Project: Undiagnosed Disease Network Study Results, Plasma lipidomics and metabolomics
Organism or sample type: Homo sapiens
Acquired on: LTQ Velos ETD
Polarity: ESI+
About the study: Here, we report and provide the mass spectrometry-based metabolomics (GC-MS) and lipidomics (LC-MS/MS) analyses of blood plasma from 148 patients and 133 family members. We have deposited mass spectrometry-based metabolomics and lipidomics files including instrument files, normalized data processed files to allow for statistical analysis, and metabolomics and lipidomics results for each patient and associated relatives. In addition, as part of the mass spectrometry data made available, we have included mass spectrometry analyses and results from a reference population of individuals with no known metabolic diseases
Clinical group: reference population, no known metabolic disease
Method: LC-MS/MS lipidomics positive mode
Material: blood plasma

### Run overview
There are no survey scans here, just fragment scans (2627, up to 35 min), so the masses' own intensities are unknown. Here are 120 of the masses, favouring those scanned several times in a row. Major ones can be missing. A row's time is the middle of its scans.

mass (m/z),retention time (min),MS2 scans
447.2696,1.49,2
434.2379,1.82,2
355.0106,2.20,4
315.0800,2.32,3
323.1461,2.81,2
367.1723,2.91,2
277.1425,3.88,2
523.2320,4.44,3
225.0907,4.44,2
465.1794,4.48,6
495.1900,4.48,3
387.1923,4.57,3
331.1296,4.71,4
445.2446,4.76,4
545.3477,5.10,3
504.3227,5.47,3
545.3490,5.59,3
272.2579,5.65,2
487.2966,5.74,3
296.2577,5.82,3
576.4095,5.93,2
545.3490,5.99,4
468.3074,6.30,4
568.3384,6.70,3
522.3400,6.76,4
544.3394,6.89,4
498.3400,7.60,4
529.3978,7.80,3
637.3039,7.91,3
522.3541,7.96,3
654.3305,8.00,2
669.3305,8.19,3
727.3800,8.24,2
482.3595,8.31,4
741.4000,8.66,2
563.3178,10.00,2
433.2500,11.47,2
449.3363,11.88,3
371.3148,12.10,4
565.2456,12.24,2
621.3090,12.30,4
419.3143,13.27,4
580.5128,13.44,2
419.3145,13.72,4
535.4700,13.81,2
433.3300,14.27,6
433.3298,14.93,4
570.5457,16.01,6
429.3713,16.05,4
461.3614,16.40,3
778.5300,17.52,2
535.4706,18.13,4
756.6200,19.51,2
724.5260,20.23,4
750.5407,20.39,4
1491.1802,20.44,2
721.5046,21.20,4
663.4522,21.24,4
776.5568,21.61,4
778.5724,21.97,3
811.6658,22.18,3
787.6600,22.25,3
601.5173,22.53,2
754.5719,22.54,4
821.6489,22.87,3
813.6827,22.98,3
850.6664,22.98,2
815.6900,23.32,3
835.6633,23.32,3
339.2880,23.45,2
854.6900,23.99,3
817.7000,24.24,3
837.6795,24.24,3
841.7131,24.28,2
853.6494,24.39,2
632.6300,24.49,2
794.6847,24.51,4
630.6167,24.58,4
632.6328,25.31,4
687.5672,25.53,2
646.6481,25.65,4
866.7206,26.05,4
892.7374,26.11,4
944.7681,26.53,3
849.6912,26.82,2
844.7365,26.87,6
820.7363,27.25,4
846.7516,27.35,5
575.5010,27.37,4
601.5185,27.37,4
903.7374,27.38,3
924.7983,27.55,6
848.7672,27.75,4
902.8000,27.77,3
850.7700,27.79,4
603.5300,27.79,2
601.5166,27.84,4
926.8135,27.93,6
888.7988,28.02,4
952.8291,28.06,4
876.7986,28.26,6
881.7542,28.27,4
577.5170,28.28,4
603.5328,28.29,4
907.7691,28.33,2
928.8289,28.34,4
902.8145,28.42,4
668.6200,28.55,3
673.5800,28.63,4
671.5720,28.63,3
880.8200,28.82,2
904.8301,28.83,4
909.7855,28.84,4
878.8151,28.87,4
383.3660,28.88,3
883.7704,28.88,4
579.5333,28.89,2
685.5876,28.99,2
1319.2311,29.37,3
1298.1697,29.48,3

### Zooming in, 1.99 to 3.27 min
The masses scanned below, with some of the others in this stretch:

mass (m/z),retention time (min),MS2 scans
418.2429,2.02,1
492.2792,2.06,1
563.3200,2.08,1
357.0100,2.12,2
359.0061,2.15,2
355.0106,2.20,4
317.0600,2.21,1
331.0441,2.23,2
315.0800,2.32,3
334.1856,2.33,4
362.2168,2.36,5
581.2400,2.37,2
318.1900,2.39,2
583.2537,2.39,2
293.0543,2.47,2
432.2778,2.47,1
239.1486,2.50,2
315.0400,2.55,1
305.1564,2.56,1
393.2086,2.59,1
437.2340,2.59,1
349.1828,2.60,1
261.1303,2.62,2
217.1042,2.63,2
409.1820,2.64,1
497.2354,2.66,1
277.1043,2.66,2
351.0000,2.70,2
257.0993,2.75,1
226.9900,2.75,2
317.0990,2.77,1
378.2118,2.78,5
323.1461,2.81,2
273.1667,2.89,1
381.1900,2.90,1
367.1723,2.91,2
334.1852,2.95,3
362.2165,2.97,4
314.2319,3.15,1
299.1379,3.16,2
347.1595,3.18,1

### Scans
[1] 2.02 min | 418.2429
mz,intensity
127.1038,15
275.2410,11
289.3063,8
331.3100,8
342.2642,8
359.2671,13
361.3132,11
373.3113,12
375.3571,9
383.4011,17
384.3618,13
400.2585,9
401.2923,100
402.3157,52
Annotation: Ion formula probably C20H36NO8+. This scan alone may not settle the call. Much of the strong signal is not assigned to this ion.

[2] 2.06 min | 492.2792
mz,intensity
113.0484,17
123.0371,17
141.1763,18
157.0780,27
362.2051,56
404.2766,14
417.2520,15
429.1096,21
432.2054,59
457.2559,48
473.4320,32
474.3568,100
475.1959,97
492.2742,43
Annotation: The ion is C23H42NO10+. This scan alone may not settle the call. Much of the strong signal is not assigned to this ion.

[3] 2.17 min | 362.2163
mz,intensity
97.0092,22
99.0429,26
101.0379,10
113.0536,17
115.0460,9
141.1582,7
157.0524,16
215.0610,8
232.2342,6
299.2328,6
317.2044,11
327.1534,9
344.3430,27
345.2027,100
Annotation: The ion is C17H32NO7+. This scan alone may not settle the call. Much of the strong signal is not assigned to this ion.

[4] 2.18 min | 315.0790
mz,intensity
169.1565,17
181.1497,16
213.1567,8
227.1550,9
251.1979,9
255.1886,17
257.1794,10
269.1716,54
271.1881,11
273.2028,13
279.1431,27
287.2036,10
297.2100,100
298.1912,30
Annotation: Ion formula probably C10H16N2NaO8+. Another ion of the same compound would help confirm this. Much of the strong signal is not assigned to this ion.

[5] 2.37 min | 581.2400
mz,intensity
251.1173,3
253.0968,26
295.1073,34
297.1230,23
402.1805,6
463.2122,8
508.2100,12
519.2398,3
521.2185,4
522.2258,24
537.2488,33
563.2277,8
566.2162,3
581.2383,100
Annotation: C33H33N4O6+; most likely C33H32N4O6 as [M+H]+. No structure assigned. Confidence 0.75. Class: Tetrapyrroles and derivatives.
Assigned peaks: 251.1173 C16H15N2O+; 253.0968 C15H13N2O2+; 295.1073 C17H15N2O3+; 297.1230 C17H17N2O3+; 402.1805 C24H24N3O3+; 508.2100 C32H30NO5+; 519.2398 C32H31N4O3+; 521.2185 C31H29N4O4+; 537.2488 C32H33N4O4+; 563.2277 C33H31N4O5+; 581.2383 C33H33N4O6+ (precursor)

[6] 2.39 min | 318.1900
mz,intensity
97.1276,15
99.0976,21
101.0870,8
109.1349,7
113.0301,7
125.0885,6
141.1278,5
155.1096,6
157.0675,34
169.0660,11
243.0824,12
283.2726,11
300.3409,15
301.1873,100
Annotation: The ion is C15H28NO6+. This scan alone may not settle the call.

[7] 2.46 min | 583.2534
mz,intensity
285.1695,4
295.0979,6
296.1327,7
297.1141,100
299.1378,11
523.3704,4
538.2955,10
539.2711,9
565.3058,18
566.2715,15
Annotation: Ion formula probably C33H35N4O6+. This scan alone may not settle the call. Confidence 0.76.
Assigned peaks: 295.0979 C19H11N4+; 299.1378 C17H19N2O3+

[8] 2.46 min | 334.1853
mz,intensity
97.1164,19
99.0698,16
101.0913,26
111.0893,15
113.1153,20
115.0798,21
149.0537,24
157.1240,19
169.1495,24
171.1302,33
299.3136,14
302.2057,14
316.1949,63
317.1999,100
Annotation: The ion is C15H28NO7+. This scan alone may not settle the call. Much of the strong signal is not assigned to this ion.

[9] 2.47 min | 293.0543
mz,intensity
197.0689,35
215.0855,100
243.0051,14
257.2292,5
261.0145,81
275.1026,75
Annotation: Reads as inorganic or metal-containing ion. This scan alone may not settle the call. Confidence 0.78.

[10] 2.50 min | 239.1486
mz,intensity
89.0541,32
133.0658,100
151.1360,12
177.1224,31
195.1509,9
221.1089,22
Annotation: The ion is C10H23O6+. This scan alone may not settle the call. Much of the strong signal is not assigned to this ion.

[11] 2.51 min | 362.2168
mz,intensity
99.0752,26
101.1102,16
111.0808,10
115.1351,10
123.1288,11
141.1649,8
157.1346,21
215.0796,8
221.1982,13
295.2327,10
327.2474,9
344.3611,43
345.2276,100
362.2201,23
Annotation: The ion is C17H32NO7+. This scan alone may not settle the call. Much of the strong signal is not assigned to this ion.

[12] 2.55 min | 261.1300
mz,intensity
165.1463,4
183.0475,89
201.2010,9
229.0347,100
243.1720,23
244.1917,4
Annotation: The ion is C10H22NaO6+. Another ion of the same compound would help confirm this. Much of the strong signal is not assigned to this ion.

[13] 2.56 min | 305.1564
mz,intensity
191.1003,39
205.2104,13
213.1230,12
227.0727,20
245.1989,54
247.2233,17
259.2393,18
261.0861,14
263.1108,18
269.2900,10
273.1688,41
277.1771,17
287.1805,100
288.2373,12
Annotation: Ion formula probably C12H26NaO7+. Another ion of the same compound would help confirm this.

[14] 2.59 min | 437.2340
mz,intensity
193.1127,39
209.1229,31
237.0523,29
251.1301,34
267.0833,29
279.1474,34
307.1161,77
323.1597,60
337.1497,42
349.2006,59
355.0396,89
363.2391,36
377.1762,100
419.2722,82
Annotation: Ion formula probably C18H38NaO10+. Another ion of the same compound would help confirm this.

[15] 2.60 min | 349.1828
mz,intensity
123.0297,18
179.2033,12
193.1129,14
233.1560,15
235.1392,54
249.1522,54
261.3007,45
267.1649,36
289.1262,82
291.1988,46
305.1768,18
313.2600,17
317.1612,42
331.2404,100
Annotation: Ion formula probably C14H30NaO8+. Another ion of the same compound would help confirm this.

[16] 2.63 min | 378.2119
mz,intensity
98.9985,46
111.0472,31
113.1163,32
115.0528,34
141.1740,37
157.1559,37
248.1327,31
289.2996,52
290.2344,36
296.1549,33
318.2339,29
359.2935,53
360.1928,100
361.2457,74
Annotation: Formula: undetermined. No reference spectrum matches.

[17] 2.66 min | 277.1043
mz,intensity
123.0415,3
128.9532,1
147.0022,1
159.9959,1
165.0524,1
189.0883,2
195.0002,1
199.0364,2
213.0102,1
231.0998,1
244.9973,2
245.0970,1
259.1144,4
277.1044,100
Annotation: Ion formula probably C10H22KO6+. Another ion of the same compound would help confirm this.

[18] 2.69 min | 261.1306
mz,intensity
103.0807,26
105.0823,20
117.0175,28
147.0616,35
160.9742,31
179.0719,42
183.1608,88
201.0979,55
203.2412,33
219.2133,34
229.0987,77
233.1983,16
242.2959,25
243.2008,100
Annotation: The ion is C10H22NaO6+. Another ion of the same compound would help confirm this. Much of the strong signal is not assigned to this ion.

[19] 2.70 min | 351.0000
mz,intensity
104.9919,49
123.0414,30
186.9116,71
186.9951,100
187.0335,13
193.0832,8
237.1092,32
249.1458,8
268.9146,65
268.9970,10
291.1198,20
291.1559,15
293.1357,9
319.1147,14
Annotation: Reads as salt cluster ion (C8H12O8Na5+). This scan alone may not settle the call. Confidence 0.95.

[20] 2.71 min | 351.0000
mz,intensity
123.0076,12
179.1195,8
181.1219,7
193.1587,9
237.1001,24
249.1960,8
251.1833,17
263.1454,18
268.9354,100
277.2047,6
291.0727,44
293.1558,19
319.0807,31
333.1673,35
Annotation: Reads as salt cluster ion (C8H12O8Na5+). This scan alone may not settle the call. Confidence 0.93.

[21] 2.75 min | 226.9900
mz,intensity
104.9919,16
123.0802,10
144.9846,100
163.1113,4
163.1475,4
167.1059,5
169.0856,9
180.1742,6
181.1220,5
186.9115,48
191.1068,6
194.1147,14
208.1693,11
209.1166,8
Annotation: Reads as inorganic or metal-containing ion. Confidence 0.80.

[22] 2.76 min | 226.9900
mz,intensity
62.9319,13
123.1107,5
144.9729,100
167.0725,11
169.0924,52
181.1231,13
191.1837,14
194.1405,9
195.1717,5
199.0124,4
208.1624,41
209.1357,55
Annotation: Reads as inorganic or metal-containing ion. This scan alone may not settle the call. Confidence 0.78.

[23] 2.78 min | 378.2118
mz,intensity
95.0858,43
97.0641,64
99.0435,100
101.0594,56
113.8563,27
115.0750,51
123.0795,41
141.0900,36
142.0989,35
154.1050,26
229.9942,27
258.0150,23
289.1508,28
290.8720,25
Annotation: Small ions: 115.0750 C6H11O2+, 101.0594 C5H9O2+, 95.0858 C7H11+. Formula: undetermined. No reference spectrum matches.

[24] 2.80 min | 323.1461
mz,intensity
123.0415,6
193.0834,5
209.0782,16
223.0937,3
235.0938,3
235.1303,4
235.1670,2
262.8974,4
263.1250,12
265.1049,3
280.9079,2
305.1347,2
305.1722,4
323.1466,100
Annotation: C15H24NaO6+; most likely C15H24O6 as [M+Na]+. No structure assigned. Confidence 0.75.
Assigned peaks: 123.0415 C5H8NaO2+; 193.0834 C9H14NaO3+; 209.0782 C9H14NaO4+; 223.0937 C10H16NaO4+; 235.0938 C11H16NaO4+; 235.1303 C12H20NaO3+; 235.1670 C13H24NaO2+; 263.1250 C13H20NaO4+; 265.1049 C12H18NaO5+; 305.1347 C15H22NaO5+; 323.1466 C15H24NaO6+ (precursor)

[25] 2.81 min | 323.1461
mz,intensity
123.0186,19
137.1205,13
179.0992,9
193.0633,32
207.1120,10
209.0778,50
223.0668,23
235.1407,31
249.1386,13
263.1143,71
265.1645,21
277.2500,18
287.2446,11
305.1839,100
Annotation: Ion formula probably C15H24NaO6+. This scan alone may not settle the call. Much of the strong signal is not assigned to this ion.

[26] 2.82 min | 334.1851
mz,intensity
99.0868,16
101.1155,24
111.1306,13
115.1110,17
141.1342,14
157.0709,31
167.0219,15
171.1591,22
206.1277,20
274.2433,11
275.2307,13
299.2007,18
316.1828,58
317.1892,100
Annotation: The ion is C15H28NO7+. This scan alone may not settle the call. Much of the strong signal is not assigned to this ion.

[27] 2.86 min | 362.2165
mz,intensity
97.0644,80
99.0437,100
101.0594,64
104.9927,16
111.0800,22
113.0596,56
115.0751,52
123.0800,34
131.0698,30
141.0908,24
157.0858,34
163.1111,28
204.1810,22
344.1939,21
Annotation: C17H32NO7+; most likely C17H28O7 as [M+NH4]+. No structure assigned. Confidence 0.78.
Assigned peaks: 97.0644 C6H9O+; 99.0437 C5H7O2+; 101.0594 C5H9O2+; 111.0800 C7H11O+; 113.0596 C6H9O2+; 115.0751 C6H11O2+; 123.0800 C8H11O+; 131.0698 C6H11O3+; 141.0908 C8H13O2+; 157.0858 C8H13O3+; 163.1111 C11H15O+

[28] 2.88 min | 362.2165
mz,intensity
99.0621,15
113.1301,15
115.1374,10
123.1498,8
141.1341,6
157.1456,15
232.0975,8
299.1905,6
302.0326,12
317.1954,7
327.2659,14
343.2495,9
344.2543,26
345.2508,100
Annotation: The ion is C17H32NO7+. This scan alone may not settle the call. Much of the strong signal is not assigned to this ion.

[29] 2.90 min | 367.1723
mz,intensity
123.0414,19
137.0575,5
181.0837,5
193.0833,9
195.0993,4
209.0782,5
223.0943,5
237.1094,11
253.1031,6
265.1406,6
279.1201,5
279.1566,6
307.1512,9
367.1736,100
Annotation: C17H28NaO7+; most likely C17H28O7 as [M+Na]+. No structure assigned. Confidence 0.83.
Assigned peaks: 123.0414 C5H8NaO2+; 137.0575 C6H10NaO2+; 181.0837 C8H14NaO3+; 193.0833 C9H14NaO3+; 195.0993 C9H16NaO3+; 209.0782 C9H14NaO4+; 223.0943 C10H16NaO4+; 237.1094 C11H18NaO4+; 253.1031 C11H18NaO5+; 265.1406 C13H22NaO4+; 279.1201 C13H20NaO5+; 279.1566 C14H24NaO4+; 307.1512 C15H24NaO5+; 367.1736 C17H28NaO7+ (precursor)

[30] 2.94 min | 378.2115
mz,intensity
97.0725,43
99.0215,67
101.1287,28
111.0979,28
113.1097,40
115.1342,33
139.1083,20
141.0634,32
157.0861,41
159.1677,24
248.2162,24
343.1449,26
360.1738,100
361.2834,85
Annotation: Ion formula probably C17H32NO8+. This scan alone may not settle the call. Much of the strong signal is not assigned to this ion.

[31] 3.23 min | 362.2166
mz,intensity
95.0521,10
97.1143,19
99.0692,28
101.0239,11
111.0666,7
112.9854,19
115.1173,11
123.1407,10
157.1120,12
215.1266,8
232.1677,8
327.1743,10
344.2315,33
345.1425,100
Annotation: The ion is C17H32NO7+. This scan alone may not settle the call. Much of the strong signal is not assigned to this ion.

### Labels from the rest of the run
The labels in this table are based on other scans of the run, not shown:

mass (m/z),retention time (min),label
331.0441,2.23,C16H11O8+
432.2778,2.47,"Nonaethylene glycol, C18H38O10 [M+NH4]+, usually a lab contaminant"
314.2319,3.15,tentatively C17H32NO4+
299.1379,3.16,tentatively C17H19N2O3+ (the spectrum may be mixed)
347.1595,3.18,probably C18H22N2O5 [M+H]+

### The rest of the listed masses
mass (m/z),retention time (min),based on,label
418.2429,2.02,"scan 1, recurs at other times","tentatively C20H36NO8+ (the spectrum may be mixed) (perhaps background, or a peak's tail)"
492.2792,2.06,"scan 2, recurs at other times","probably C23H42NO10+ (the spectrum may be mixed) (perhaps background, or a peak's tail)"
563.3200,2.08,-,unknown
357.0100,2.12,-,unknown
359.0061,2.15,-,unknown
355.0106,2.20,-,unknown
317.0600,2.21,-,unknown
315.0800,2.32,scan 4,tentatively C10H16N2NaO8+ (the spectrum may be mixed)
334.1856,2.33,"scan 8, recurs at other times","probably C15H28NO7+ (the spectrum may be mixed) (perhaps background, or a peak's tail)"
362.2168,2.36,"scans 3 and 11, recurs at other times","probably C17H32NO7+ (the spectrum may be mixed) (perhaps background, or a peak's tail)"
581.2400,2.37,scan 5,probably C33H32N4O6 [M+H]+
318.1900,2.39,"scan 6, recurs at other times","probably C15H28NO6+ (perhaps background, or a peak's tail)"
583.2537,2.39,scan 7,tentatively C33H35N4O6+
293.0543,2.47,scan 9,probably an inorganic or metal-containing ion
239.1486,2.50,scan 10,probably C10H23O6+ (the spectrum may be mixed)
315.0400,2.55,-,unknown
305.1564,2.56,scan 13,"tentatively C12H26NaO7+, in a PEG-type series, so probably a contaminant"
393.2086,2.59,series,"probably a PEG-type polymer or detergent, one of a series with steps of C2H4O"
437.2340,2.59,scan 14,"tentatively C18H38NaO10+, in a PEG-type series, so probably a contaminant"
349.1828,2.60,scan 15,"tentatively C14H30NaO8+, in a PEG-type series, so probably a contaminant"
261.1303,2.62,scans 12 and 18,"probably C10H22NaO6+ (the spectrum may be mixed), in a PEG-type series, so probably a contaminant"
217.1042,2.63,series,"probably a PEG-type polymer or detergent, one of a series with steps of C2H4O"
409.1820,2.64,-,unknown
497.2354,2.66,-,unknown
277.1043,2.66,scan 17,tentatively C10H22KO6+
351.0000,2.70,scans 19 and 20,probably a salt cluster ion
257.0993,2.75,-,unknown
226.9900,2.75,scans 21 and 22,probably an inorganic or metal-containing ion
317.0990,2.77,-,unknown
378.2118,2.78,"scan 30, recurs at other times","tentatively C17H32NO8+ (the spectrum may be mixed) (perhaps background, or a peak's tail)"
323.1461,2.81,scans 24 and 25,probably C15H24O6 [M+Na]+
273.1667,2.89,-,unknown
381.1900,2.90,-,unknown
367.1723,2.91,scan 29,probably C17H28O7 [M+Na]+
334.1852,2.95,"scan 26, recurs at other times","probably C15H28NO7+ (the spectrum may be mixed) (perhaps background, or a peak's tail)"
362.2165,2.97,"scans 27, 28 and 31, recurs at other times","probably C17H28O7 [M+NH4]+ (perhaps background, or a peak's tail)"